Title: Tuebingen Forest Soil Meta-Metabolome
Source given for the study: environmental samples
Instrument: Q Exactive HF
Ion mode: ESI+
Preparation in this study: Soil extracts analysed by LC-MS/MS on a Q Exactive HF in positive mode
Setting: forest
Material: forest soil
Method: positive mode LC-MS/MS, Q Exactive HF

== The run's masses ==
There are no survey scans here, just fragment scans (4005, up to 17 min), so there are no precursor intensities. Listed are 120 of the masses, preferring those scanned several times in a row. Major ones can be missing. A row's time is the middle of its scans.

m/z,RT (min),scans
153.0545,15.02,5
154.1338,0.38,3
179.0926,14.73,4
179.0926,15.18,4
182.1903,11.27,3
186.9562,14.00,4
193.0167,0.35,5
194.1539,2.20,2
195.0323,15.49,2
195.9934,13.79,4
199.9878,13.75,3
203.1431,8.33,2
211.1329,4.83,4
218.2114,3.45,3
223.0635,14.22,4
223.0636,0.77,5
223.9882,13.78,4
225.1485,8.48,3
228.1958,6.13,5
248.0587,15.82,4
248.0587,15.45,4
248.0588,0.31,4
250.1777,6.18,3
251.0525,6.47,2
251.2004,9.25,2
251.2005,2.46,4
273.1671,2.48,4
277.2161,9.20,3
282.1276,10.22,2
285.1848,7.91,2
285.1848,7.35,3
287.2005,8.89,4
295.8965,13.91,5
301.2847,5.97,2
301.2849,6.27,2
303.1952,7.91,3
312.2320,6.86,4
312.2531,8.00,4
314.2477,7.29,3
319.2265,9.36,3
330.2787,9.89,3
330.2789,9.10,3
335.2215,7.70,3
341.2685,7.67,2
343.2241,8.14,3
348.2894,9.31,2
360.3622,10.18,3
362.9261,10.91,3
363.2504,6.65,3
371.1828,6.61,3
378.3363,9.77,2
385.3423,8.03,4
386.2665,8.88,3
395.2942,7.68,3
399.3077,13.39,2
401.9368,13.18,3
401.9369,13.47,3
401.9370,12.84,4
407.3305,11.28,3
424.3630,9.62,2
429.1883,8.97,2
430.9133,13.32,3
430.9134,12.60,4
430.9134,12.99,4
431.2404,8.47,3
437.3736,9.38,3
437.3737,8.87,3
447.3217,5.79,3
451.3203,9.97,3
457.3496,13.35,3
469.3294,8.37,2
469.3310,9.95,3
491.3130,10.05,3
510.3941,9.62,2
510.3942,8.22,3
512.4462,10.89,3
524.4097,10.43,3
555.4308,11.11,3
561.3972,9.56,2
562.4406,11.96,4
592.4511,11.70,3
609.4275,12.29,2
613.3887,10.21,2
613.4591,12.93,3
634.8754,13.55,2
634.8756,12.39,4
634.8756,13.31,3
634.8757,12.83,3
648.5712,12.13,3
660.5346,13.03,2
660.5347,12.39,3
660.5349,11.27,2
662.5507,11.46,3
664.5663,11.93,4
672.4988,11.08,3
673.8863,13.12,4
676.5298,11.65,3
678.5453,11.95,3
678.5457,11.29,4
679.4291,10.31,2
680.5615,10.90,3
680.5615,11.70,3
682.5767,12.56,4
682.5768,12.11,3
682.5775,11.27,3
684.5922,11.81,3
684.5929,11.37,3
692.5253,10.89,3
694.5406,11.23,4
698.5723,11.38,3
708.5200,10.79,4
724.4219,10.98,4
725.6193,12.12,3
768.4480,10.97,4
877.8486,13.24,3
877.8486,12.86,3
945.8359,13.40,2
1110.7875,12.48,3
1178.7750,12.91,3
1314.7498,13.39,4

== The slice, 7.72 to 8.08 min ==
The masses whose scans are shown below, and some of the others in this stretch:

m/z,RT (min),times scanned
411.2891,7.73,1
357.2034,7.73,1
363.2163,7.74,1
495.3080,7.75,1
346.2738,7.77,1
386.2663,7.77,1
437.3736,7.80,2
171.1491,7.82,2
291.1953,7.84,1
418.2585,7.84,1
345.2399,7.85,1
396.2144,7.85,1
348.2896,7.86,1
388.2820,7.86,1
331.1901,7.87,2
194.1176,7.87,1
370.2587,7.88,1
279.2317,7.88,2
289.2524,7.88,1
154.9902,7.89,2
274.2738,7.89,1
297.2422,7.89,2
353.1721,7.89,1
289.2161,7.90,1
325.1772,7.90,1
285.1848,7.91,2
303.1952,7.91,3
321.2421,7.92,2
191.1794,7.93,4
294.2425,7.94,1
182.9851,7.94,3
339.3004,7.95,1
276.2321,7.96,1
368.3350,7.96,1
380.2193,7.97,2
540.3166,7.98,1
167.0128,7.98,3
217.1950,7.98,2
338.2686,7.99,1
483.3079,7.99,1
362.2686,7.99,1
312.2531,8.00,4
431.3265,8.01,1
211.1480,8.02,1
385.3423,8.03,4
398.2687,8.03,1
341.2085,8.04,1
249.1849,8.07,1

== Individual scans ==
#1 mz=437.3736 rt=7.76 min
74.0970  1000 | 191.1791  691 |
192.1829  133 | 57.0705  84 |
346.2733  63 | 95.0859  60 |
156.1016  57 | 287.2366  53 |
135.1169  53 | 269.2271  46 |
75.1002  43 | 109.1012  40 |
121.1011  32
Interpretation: Ion formula probably C26H49N2O3+. This ion alone may not settle the call.
Fragment ions: m/z 57.0705 C4H9+; m/z 74.0970 C4H12N+; m/z 95.0859 C7H11+; m/z 109.1012 C8H13+; m/z 156.1016 C8H14NO2+; m/z 191.1791 C14H23+

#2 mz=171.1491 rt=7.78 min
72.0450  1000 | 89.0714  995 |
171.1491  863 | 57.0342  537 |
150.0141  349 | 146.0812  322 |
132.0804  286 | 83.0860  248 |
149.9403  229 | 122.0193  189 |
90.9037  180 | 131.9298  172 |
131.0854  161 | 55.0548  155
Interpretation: C9H19N2O+; most likely C9H18N2O as [M+H]+. No structure assigned.
Fragment ions: m/z 55.0548 C4H7+; m/z 57.0342 C3H5O+; m/z 72.0450 C3H6NO+ (C6H13N lost); m/z 83.0860 C6H11+ (C3H8N2O lost); m/z 89.0714 C3H9N2O+ (C6H10 lost); m/z 171.1491 C9H19N2O+ (precursor)

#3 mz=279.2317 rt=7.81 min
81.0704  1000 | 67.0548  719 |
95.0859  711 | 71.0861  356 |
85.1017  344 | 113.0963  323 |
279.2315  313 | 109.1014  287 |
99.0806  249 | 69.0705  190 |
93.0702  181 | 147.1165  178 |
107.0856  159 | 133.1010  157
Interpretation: Composition C18H31O2+; not identified further. Likely class: Fatty Acyls.
Fragment ions: m/z 67.0548 C5H7+; m/z 69.0705 C5H9+; m/z 71.0861 C5H11+; m/z 81.0704 C6H9+; m/z 85.1017 C6H13+; m/z 93.0702 C7H9+; m/z 95.0859 C7H11+; m/z 99.0806 C6H11O+; m/z 107.0856 C8H11+; m/z 109.1014 C8H13+; m/z 113.0963 C7H13O+; m/z 147.1165 C11H15+; m/z 279.2315 C18H31O2+ (precursor)

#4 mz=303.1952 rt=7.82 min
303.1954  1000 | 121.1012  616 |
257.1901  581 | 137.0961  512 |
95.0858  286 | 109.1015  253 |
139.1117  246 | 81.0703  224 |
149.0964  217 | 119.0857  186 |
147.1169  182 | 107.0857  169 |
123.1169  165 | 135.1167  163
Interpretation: C19H27O3+; most likely C19H26O3 as [M+H]+. No structure assigned. Likely class: Prenol lipids.
Structure candidates for C19H26O3 [M+H]+, most likely first: CC1(C(=O)O)CCCC2(C)C3=CCC4CC3(CCC12)CC4=O: 7%; CC12CCCC3(COC1=O)C1CCC4CC1(CCC23)CC4=O: 7%; CC12CCCC3(OC1=O)C2CCC12CC(=O)C(CCC13C)C2: 5%; something else: 81%
Fragment ions: m/z 81.0703 C6H9+; m/z 95.0858 C7H11+; m/z 107.0857 C8H11+; m/z 109.1015 C8H13+; m/z 119.0857 C9H11+; m/z 123.1169 C9H15+; m/z 137.0961 C9H13O+; m/z 139.1117 C9H15O+; m/z 147.1169 C11H15+; m/z 149.0964 C10H13O+; m/z 257.1901 C18H25O+ (CH2O2 lost); m/z 303.1954 C19H27O3+ (precursor)

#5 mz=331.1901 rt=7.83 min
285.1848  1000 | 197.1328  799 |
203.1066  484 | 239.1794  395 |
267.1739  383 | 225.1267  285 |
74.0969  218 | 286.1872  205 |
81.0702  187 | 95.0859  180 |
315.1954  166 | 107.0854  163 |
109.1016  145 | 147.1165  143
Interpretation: C20H27O4+; most likely C20H26O4 as [M+H]+. No structure assigned.
Fragment ions: m/z 81.0702 C6H9+; m/z 95.0859 C7H11+; m/z 107.0854 C8H11+; m/z 109.1016 C8H13+; m/z 147.1165 C11H15+; m/z 197.1328 C15H17+; m/z 203.1066 C13H15O2+; m/z 225.1267 C16H17O+; m/z 239.1794 C18H23+ (C2H4O4 lost); m/z 267.1739 C19H23O+ (CH2O2 + H2O lost); m/z 285.1848 C19H25O2+ (CH2O2 lost)

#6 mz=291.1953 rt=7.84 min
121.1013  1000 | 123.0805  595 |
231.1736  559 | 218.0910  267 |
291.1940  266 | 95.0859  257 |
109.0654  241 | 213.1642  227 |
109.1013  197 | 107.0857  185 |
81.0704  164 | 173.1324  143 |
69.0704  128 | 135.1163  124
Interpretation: C18H27O3+; most likely C18H26O3 as [M+H]+. No structure assigned.
Structure candidates for C18H26O3 [M+H]+, most likely first: COC(=O)C1(C)CCCC2(C)C3CCC(=O)C=C3CCC12: 28%; COC(=O)C1(C)CCCC2(C)C3=CC(=O)CCC3CCC12: 6%; C=C1CCC2C(C(=O)OC)CCCC2(C)C1C=CC(C)=O: 5%; something else: 61%
Fragment ions: m/z 69.0704 C5H9+; m/z 81.0704 C6H9+; m/z 95.0859 C7H11+; m/z 107.0857 C8H11+; m/z 109.0654 C7H9O+; m/z 109.1013 C8H13+; m/z 123.0805 C8H11O+; m/z 173.1324 C13H17+; m/z 213.1642 C16H21+ (C2H6O3 lost); m/z 231.1736 C16H23O+ (C2H4O2 lost); m/z 291.1940 C18H27O3+ (precursor)

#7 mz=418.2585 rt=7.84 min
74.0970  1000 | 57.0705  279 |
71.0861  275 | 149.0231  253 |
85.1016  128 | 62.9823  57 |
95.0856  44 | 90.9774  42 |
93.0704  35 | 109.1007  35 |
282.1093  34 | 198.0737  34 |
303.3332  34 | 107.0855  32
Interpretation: Ion formula probably C24H36NO5+.
Fragment ions: m/z 57.0705 C4H9+; m/z 71.0861 C5H11+; m/z 74.0970 C4H12N+; m/z 85.1016 C6H13+; m/z 95.0856 C7H11+; m/z 149.0231 C8H5O3+

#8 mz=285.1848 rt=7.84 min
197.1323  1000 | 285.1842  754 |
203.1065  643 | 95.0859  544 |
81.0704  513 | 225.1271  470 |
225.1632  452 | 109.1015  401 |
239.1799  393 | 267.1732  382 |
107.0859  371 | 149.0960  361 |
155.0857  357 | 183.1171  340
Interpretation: Appears at about the same time as scan 4, and the two masses fit one molecule, C19H26O3, as [M+H]+ there and [M+H-H2O]+ here. The ion is then C19H25O2+.
Fragment ions: m/z 81.0704 C6H9+; m/z 95.0859 C7H11+; m/z 107.0859 C8H11+; m/z 109.1015 C8H13+; m/z 149.0960 C10H13O+; m/z 155.0857 C12H11+; m/z 183.1171 C14H15+; m/z 197.1323 C15H17+ (C4H8O2 lost); m/z 203.1065 C13H15O2+ (C6H10 lost); m/z 225.1271 C16H17O+ (C3H8O lost); m/z 225.1632 C17H21+ (C2H4O2 lost); m/z 239.1799 C18H23+ (CH2O2 lost); m/z 285.1842 C19H25O2+ (precursor)

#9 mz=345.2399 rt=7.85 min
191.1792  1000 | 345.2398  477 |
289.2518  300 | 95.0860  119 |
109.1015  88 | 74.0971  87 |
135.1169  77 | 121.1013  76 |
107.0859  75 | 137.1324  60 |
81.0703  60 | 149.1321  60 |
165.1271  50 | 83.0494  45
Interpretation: C20H34NaO3+; most likely C20H34O3 as [M+Na]+. No structure assigned.
Fragment ions: m/z 81.0703 C6H9+; m/z 83.0494 C5H7O+; m/z 95.0860 C7H11+; m/z 107.0859 C8H11+; m/z 109.1015 C8H13+; m/z 137.1324 C10H17+; m/z 149.1321 C11H17+; m/z 165.1271 C11H17O+; m/z 191.1792 C14H23+; m/z 345.2398 C20H34NaO3+ (precursor)

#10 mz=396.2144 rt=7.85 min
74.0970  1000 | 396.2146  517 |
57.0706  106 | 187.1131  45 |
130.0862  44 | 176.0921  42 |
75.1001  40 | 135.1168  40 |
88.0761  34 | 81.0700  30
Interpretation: C22H31NNaO4+; most likely C22H31NO4 as [M+Na]+. No structure assigned. A better scan would help confirm this.
Fragment ions: m/z 57.0706 C4H9+; m/z 74.0970 C4H12N+; m/z 130.0862 C6H12NO2+; m/z 176.0921 C7H14NO4+; m/z 396.2146 C22H31NNaO4+ (precursor)

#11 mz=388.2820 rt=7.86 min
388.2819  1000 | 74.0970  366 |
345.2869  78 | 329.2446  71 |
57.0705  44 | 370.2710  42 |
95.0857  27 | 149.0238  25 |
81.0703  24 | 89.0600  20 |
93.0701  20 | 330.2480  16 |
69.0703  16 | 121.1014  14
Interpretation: Composition C22H39NNaO3+; not identified further. This ion alone may not settle the call.
Fragment ions: m/z 57.0705 C4H9+; m/z 69.0703 C5H9+; m/z 74.0970 C4H12N+; m/z 81.0703 C6H9+; m/z 93.0701 C7H9+; m/z 95.0857 C7H11+; m/z 329.2446 C20H34NaO2+ (C2H5NO lost); m/z 370.2710 C22H37NNaO2+ (H2O lost); m/z 388.2819 C22H39NNaO3+ (precursor)

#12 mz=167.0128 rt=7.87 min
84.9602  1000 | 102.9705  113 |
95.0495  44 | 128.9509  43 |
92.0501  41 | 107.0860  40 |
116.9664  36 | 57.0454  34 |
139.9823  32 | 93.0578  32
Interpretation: Reads as inorganic or metal-containing ion.

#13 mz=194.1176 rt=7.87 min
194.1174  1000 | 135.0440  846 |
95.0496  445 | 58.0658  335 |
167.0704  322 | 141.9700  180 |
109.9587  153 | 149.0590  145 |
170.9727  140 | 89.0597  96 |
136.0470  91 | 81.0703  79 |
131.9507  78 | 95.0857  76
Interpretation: C11H16NO2+; most likely C11H15NO2 as [M+H]+. No structure assigned.
Fragment ions: m/z 58.0658 C3H8N+; m/z 81.0703 C6H9+; m/z 95.0496 C6H7O+ (C5H9NO lost); m/z 95.0857 C7H11+ (C4H5NO2 lost); m/z 135.0440 C8H7O2+ (C3H9N lost); m/z 149.0590 C9H9O2+ (C2H7N lost); m/z 194.1174 C11H16NO2+ (precursor)

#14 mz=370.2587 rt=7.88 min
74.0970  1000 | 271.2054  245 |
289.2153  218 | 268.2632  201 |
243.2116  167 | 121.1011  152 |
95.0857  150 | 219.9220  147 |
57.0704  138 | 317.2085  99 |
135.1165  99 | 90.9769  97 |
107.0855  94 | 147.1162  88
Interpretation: Composition C20H36NO5+; not identified further.
Fragment ions: m/z 57.0704 C4H9+; m/z 95.0857 C7H11+; m/z 107.0855 C8H11+; m/z 147.1162 C11H15+; m/z 243.2116 C18H27+; m/z 268.2632 C17H34NO+; m/z 271.2054 C19H27O+

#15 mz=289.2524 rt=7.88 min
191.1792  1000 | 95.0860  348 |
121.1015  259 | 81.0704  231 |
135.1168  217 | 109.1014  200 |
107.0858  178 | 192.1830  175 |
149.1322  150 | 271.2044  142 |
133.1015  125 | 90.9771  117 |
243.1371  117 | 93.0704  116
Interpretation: Composition C20H33O+; not identified further.
Fragment ions: m/z 81.0704 C6H9+; m/z 93.0704 C7H9+; m/z 95.0860 C7H11+; m/z 107.0858 C8H11+; m/z 109.1014 C8H13+; m/z 149.1322 C11H17+; m/z 191.1792 C14H23+ (C6H10O lost)

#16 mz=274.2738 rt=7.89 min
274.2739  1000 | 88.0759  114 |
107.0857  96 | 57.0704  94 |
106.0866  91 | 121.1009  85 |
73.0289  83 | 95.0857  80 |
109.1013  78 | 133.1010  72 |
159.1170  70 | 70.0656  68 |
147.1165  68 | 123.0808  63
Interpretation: Ion formula probably C16H36NO2+.
Structure candidates, most likely first: Palmitic acid, CCCCCCCCCCCCCCCC(=O)O as [M+NH4]+: 26%; Methyl pentadecanoate, CCCCCCCCCCCCCCC(=O)OC as [M+NH4]+: 18%; Lauryldiethanolamine, CCCCCCCCCCCCN(CCO)CCO as [M+H]+: 3%; something else: 53%
Fragment ions: m/z 57.0704 C4H9+; m/z 70.0656 C4H8N+; m/z 73.0289 C3H5O2+; m/z 88.0759 C4H10NO+; m/z 95.0857 C7H11+; m/z 106.0866 C4H12NO2+; m/z 107.0857 C8H11+; m/z 109.1013 C8H13+; m/z 274.2739 C16H36NO2+ (precursor)

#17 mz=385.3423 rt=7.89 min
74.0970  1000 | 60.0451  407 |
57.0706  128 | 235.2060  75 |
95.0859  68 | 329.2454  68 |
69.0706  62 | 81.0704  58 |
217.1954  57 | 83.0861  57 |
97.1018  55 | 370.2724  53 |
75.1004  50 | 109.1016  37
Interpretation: Ion formula probably C22H45N2O3+. This ion alone may not settle the call.
Fragment ions: m/z 57.0706 C4H9+; m/z 60.0451 C2H6NO+; m/z 69.0706 C5H9+; m/z 74.0970 C4H12N+; m/z 81.0704 C6H9+; m/z 83.0861 C6H11+; m/z 95.0859 C7H11+; m/z 97.1018 C7H13+

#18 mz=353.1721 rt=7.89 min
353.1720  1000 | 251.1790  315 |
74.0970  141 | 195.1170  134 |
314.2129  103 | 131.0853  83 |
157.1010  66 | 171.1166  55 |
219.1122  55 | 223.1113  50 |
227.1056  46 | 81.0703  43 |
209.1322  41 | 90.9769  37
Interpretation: Ion formula probably C20H26NaO4+.
Fragment ions: m/z 81.0703 C6H9+; m/z 131.0853 C10H11+; m/z 157.1010 C12H13+; m/z 171.1166 C13H15+; m/z 195.1170 C15H15+; m/z 209.1322 C16H17+; m/z 223.1113 C16H15O+; m/z 251.1790 C19H23+; m/z 353.1720 C20H26NaO4+ (precursor)

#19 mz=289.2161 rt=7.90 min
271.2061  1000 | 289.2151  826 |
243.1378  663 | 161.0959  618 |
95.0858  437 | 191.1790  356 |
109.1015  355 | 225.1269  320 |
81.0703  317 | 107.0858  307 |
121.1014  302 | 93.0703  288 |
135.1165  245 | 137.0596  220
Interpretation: Composition C19H29O2+; not identified further.
Fragment ions: m/z 81.0703 C6H9+; m/z 93.0703 C7H9+; m/z 95.0858 C7H11+; m/z 107.0858 C8H11+; m/z 109.1015 C8H13+; m/z 137.0596 C8H9O2+; m/z 161.0959 C11H13O+; m/z 191.1790 C14H23+ (C5H6O2 lost); m/z 271.2061 C19H27O+ (H2O lost); m/z 289.2151 C19H29O2+ (precursor)

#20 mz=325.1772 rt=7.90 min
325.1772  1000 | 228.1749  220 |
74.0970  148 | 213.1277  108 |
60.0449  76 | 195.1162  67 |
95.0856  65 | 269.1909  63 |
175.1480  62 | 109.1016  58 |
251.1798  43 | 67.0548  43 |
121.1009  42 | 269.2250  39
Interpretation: Comes out with scan 4, and together they fit one molecule, C19H26O3, as [M+H]+ there and [M+Na]+ here. So this ion is probably C19H26NaO3+.
Fragment ions: m/z 67.0548 C5H7+; m/z 95.0856 C7H11+; m/z 109.1016 C8H13+; m/z 175.1480 C13H19+; m/z 195.1162 C15H15+; m/z 213.1277 C15H17O+; m/z 251.1798 C19H23+; m/z 325.1772 C19H26NaO3+ (precursor)

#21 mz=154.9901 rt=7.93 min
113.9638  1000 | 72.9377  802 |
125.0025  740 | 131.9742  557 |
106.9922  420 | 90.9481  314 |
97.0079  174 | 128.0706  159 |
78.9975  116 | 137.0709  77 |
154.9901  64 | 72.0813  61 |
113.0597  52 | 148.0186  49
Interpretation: Reads as iron adduct ion (FeC4H7N2O+).

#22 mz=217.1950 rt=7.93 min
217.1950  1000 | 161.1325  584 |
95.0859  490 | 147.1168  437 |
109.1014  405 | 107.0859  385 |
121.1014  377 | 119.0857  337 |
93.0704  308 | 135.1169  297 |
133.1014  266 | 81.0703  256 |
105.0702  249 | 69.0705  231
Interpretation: Composition C16H25+; not identified further.
Fragment ions: m/z 69.0705 C5H9+; m/z 81.0703 C6H9+; m/z 93.0704 C7H9+; m/z 95.0859 C7H11+; m/z 105.0702 C8H9+; m/z 107.0859 C8H11+; m/z 109.1014 C8H13+; m/z 119.0857 C9H11+ (C7H14 lost); m/z 147.1168 C11H15+ (C5H10 lost); m/z 161.1325 C12H17+ (C4H8 lost); m/z 217.1950 C16H25+ (precursor)

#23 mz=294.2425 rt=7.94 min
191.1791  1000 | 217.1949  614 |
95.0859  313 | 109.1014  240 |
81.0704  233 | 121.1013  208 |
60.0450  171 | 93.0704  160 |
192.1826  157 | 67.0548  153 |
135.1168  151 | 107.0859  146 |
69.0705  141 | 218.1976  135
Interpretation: Ion formula probably C18H32NO2+.
Fragment ions: m/z 60.0450 C2H6NO+; m/z 67.0548 C5H7+; m/z 69.0705 C5H9+; m/z 81.0704 C6H9+; m/z 93.0704 C7H9+; m/z 95.0859 C7H11+; m/z 107.0859 C8H11+; m/z 109.1014 C8H13+; m/z 191.1791 C14H23+; m/z 217.1949 C16H25+ (C2H7NO2 lost)

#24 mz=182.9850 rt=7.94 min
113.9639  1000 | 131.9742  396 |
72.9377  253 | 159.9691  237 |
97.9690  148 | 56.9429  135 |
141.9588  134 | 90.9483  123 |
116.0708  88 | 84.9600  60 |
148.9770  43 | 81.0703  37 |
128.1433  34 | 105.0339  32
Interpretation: Reads as inorganic or metal-containing ion.

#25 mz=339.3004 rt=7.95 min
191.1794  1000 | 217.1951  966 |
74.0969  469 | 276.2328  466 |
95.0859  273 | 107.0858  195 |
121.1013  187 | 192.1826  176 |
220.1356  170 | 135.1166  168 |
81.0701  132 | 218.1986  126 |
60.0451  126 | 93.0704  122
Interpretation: Fragments with one fitting formula: 107.0858 C8H11+, 95.0859 C7H11+, 93.0704 C7H9+, 81.0701 C6H9+, 74.0969 C4H12N+. Ranked ion formulas (unconfirmed): C20H39N2O2+, score 0.48. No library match.

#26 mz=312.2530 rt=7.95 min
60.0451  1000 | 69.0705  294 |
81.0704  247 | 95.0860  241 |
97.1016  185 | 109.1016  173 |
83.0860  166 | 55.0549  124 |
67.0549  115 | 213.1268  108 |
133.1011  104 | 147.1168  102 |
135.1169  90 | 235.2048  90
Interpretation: Composition C18H34NO3+; not identified further.
Fragment ions: m/z 55.0549 C4H7+; m/z 60.0451 C2H6NO+; m/z 67.0549 C5H7+; m/z 69.0705 C5H9+; m/z 81.0704 C6H9+; m/z 83.0860 C6H11+; m/z 95.0860 C7H11+; m/z 97.1016 C7H13+; m/z 109.1016 C8H13+; m/z 147.1168 C11H15+

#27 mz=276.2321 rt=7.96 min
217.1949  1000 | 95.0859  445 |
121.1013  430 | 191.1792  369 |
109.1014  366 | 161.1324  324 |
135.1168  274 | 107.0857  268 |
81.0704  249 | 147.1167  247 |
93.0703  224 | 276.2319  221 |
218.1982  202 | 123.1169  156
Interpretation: Ion formula probably C18H30NO+.
Fragment ions: m/z 81.0704 C6H9+; m/z 93.0703 C7H9+; m/z 95.0859 C7H11+; m/z 107.0857 C8H11+; m/z 109.1014 C8H13+; m/z 123.1169 C9H15+; m/z 147.1167 C11H15+; m/z 161.1324 C12H17+; m/z 191.1792 C14H23+ (C4H7NO lost); m/z 217.1949 C16H25+ (C2H5NO lost); m/z 276.2319 C18H30NO+ (precursor)

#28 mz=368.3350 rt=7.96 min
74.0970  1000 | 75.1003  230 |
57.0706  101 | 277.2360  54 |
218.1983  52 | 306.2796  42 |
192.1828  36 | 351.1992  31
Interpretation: Ion formula probably C22H43N2O2+. The selected precursor is its M+1 isotope peak.

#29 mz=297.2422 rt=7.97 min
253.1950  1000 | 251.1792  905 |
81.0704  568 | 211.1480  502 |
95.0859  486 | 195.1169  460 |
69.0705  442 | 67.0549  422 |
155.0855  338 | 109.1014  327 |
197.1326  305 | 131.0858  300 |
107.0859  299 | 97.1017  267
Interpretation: Composition C18H33O3+; not identified further.
Fragment ions: m/z 67.0549 C5H7+; m/z 69.0705 C5H9+; m/z 81.0704 C6H9+; m/z 95.0859 C7H11+; m/z 97.1017 C7H13+; m/z 107.0859 C8H11+; m/z 109.1014 C8H13+; m/z 131.0858 C10H11+

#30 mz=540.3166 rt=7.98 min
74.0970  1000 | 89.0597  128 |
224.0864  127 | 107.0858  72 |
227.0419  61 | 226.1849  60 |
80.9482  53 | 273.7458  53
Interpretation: Fragments with one fitting formula: 107.0858 C8H11+, 89.0597 C4H9O2+, 74.0970 C4H12N+. Formula: undetermined. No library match.

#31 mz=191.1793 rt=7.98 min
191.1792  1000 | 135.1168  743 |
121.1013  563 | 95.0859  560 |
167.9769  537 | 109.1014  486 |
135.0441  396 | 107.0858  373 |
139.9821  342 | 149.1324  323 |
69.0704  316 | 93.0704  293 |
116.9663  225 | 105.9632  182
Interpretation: Ion formula probably C14H23+.
Fragment ions: m/z 69.0704 C5H9+; m/z 93.0704 C7H9+ (C7H14 lost); m/z 95.0859 C7H11+ (C7H12 lost); m/z 107.0858 C8H11+ (C6H12 lost); m/z 109.1014 C8H13+ (C6H10 lost); m/z 149.1324 C11H17+ (C3H6 lost); m/z 191.1792 C14H23+ (precursor)

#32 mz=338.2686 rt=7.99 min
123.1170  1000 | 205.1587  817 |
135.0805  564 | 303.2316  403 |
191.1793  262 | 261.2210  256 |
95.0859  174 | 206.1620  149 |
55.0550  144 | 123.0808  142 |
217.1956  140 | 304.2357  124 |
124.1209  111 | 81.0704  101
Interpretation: C20H36NO3+; most likely C20H32O3 as [M+NH4]+. No structure assigned.
Structure candidates for C20H32O3 [M+NH4]+, most likely first: CC1=CC(=O)CC2C1(C)CCC(C)C2(C)CCC(C)CC(=O)O: 44%; Grindelic acid, CC1=CCC2C(C)(C)CCCC2(C)C12CCC(C)(CC(=O)O)O2: 18%; CC1=C(CCC(C)CC(=O)O)C2(C)CCCC(C)(C)C2CC1=O: 13%; 6-Oxocativic acid, CC1=CC(=O)C2C(C)(C)CCCC2(C)C1CCC(C)CC(=O)O: 5%; something else: 20%
Fragment ions: m/z 55.0550 C4H7+; m/z 81.0704 C6H9+; m/z 95.0859 C7H11+; m/z 123.0808 C8H11O+; m/z 123.1170 C9H15+; m/z 135.0805 C9H11O+; m/z 191.1793 C14H23+; m/z 205.1587 C14H21O+; m/z 217.1956 C16H25+; m/z 261.2210 C18H29O+ (C2H7NO2 lost); m/z 303.2316 C20H31O2+ (H2O + NH3 lost)

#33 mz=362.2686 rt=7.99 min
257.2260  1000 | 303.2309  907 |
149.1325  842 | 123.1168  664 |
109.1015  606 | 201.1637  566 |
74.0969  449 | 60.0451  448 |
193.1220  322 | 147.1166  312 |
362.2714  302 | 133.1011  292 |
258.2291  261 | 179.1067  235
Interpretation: C22H36NO3+; most likely C22H35NO3 as [M+H]+. No structure assigned.
Fragment ions: m/z 60.0451 C2H6NO+; m/z 74.0969 C4H12N+; m/z 109.1015 C8H13+; m/z 123.1168 C9H15+; m/z 147.1166 C11H15+; m/z 149.1325 C11H17+; m/z 179.1067 C11H15O2+; m/z 193.1220 C12H17O2+; m/z 201.1637 C15H21+; m/z 257.2260 C19H29+; m/z 362.2714 C22H36NO3+ (precursor)

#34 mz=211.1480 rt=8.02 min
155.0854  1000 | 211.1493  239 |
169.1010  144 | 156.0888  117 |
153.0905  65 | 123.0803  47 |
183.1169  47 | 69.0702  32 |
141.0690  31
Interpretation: Composition C16H19+; not identified further.
Fragment ions: m/z 155.0854 C12H11+ (C4H8 lost); m/z 169.1010 C13H13+ (C3H6 lost); m/z 183.1169 C14H15+ (C2H4 lost); m/z 211.1493 C16H19+ (precursor)

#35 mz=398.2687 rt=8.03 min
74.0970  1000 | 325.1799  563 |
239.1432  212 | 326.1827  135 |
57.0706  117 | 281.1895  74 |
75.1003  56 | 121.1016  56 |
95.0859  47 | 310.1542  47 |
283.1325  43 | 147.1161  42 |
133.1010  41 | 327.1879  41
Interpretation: Composition C25H36NO3+; not identified further.
Structure candidates for C25H35NO3 [M+H]+, most likely first: CCN(CC)C1CCCCc2ccc(OC)c(c2)Oc2cc(ccc2OC)CC1: 13%; something else: 87%
Fragment ions: m/z 57.0706 C4H9+; m/z 74.0970 C4H12N+; m/z 95.0859 C7H11+; m/z 147.1161 C11H15+; m/z 239.1432 C17H19O+; m/z 281.1895 C20H25O+; m/z 283.1325 C18H19O3+; m/z 325.1799 C21H25O3+ (C4H11N lost)

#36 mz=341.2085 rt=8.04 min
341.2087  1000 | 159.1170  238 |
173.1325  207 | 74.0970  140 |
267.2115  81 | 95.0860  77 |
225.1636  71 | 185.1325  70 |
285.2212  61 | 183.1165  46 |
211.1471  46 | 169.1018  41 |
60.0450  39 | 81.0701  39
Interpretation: C20H30NaO3+; most likely C20H30O3 as [M+Na]+. No structure assigned.
Fragment ions: m/z 81.0701 C6H9+; m/z 95.0860 C7H11+; m/z 159.1170 C12H15+; m/z 169.1018 C13H13+; m/z 173.1325 C13H17+; m/z 183.1165 C14H15+; m/z 185.1325 C14H17+; m/z 225.1636 C17H21+; m/z 267.2115 C20H27+; m/z 341.2087 C20H30NaO3+ (precursor)

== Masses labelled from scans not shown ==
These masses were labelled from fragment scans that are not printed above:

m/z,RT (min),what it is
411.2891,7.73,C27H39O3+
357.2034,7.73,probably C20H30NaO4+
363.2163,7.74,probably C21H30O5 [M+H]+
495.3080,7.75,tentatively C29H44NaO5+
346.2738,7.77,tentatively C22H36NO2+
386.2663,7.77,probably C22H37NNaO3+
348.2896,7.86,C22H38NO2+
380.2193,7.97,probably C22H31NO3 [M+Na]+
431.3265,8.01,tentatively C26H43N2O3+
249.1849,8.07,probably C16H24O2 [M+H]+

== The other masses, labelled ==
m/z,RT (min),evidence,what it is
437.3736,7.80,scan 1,tentatively C26H49N2O3+
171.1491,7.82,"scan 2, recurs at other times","probably C9H18N2O [M+H]+ (perhaps background, or a peak's tail)"
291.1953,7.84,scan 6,probably C18H26O3 [M+H]+
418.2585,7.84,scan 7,tentatively C24H36NO5+
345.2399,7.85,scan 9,probably C20H34O3 [M+Na]+
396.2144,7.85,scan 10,probably C22H31NO4 [M+Na]+
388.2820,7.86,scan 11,probably C22H39NNaO3+
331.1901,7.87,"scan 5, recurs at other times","probably C20H26O4 [M+H]+ (perhaps background, or a peak's tail)"
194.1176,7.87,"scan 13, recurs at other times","probably C11H15NO2 [M+H]+ (perhaps background, or a peak's tail)"
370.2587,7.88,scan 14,C20H36NO5+
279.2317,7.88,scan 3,C18H31O2+
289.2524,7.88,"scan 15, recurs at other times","C20H33O+ (perhaps background, or a peak's tail)"
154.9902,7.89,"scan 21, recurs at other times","probably an iron adduct ion (perhaps background, or a peak's tail)"
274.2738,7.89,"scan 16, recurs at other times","tentatively C16H36NO2+ (perhaps background, or a peak's tail)"
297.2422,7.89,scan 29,C18H33O3+
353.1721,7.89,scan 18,tentatively C20H26NaO4+
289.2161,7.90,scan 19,C19H29O2+
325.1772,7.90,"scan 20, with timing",probably [M+Na]+ of the molecule that gives 303.1952 (C19H26O3)
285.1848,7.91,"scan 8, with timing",probably [M+H-H2O]+ of the molecule that gives 303.1952 (C19H26O3)
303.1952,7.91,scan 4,probably C19H26O3 [M+H]+
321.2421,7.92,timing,probably [M+H]+ of the molecule that gives 338.2686 (C20H32O3)
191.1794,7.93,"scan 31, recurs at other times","tentatively C14H23+ (perhaps background, or a peak's tail)"
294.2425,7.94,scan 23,tentatively C18H32NO2+
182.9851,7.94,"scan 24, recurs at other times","probably an inorganic or metal-containing ion (perhaps background, or a peak's tail)"
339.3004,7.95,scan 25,unknown
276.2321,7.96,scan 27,tentatively C18H30NO+
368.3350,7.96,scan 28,perhaps an isotope peak of C22H43N2O2+
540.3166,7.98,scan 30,unknown
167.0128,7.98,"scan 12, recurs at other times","probably an inorganic or metal-containing ion (perhaps background, or a peak's tail)"
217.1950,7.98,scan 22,C16H25+
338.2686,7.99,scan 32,probably C20H32O3 [M+NH4]+
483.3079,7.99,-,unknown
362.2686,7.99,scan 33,probably C22H35NO3 [M+H]+
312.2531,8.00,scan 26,C18H34NO3+
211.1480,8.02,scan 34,C16H19+
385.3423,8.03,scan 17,tentatively C22H45N2O3+
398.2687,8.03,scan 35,C25H36NO3+
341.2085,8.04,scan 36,probably C20H30O3 [M+Na]+

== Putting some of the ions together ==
- At 7.91 min, 3 masses probably come from one molecule, C19H26O3: 303.1952 [M+H]+, 325.1772 [M+Na]+ and 285.1848 [M+H-H2O]+.
- At 7.99 min, 2 masses probably come from one molecule, C20H32O3: 338.2686 [M+NH4]+ and 321.2421 [M+H]+.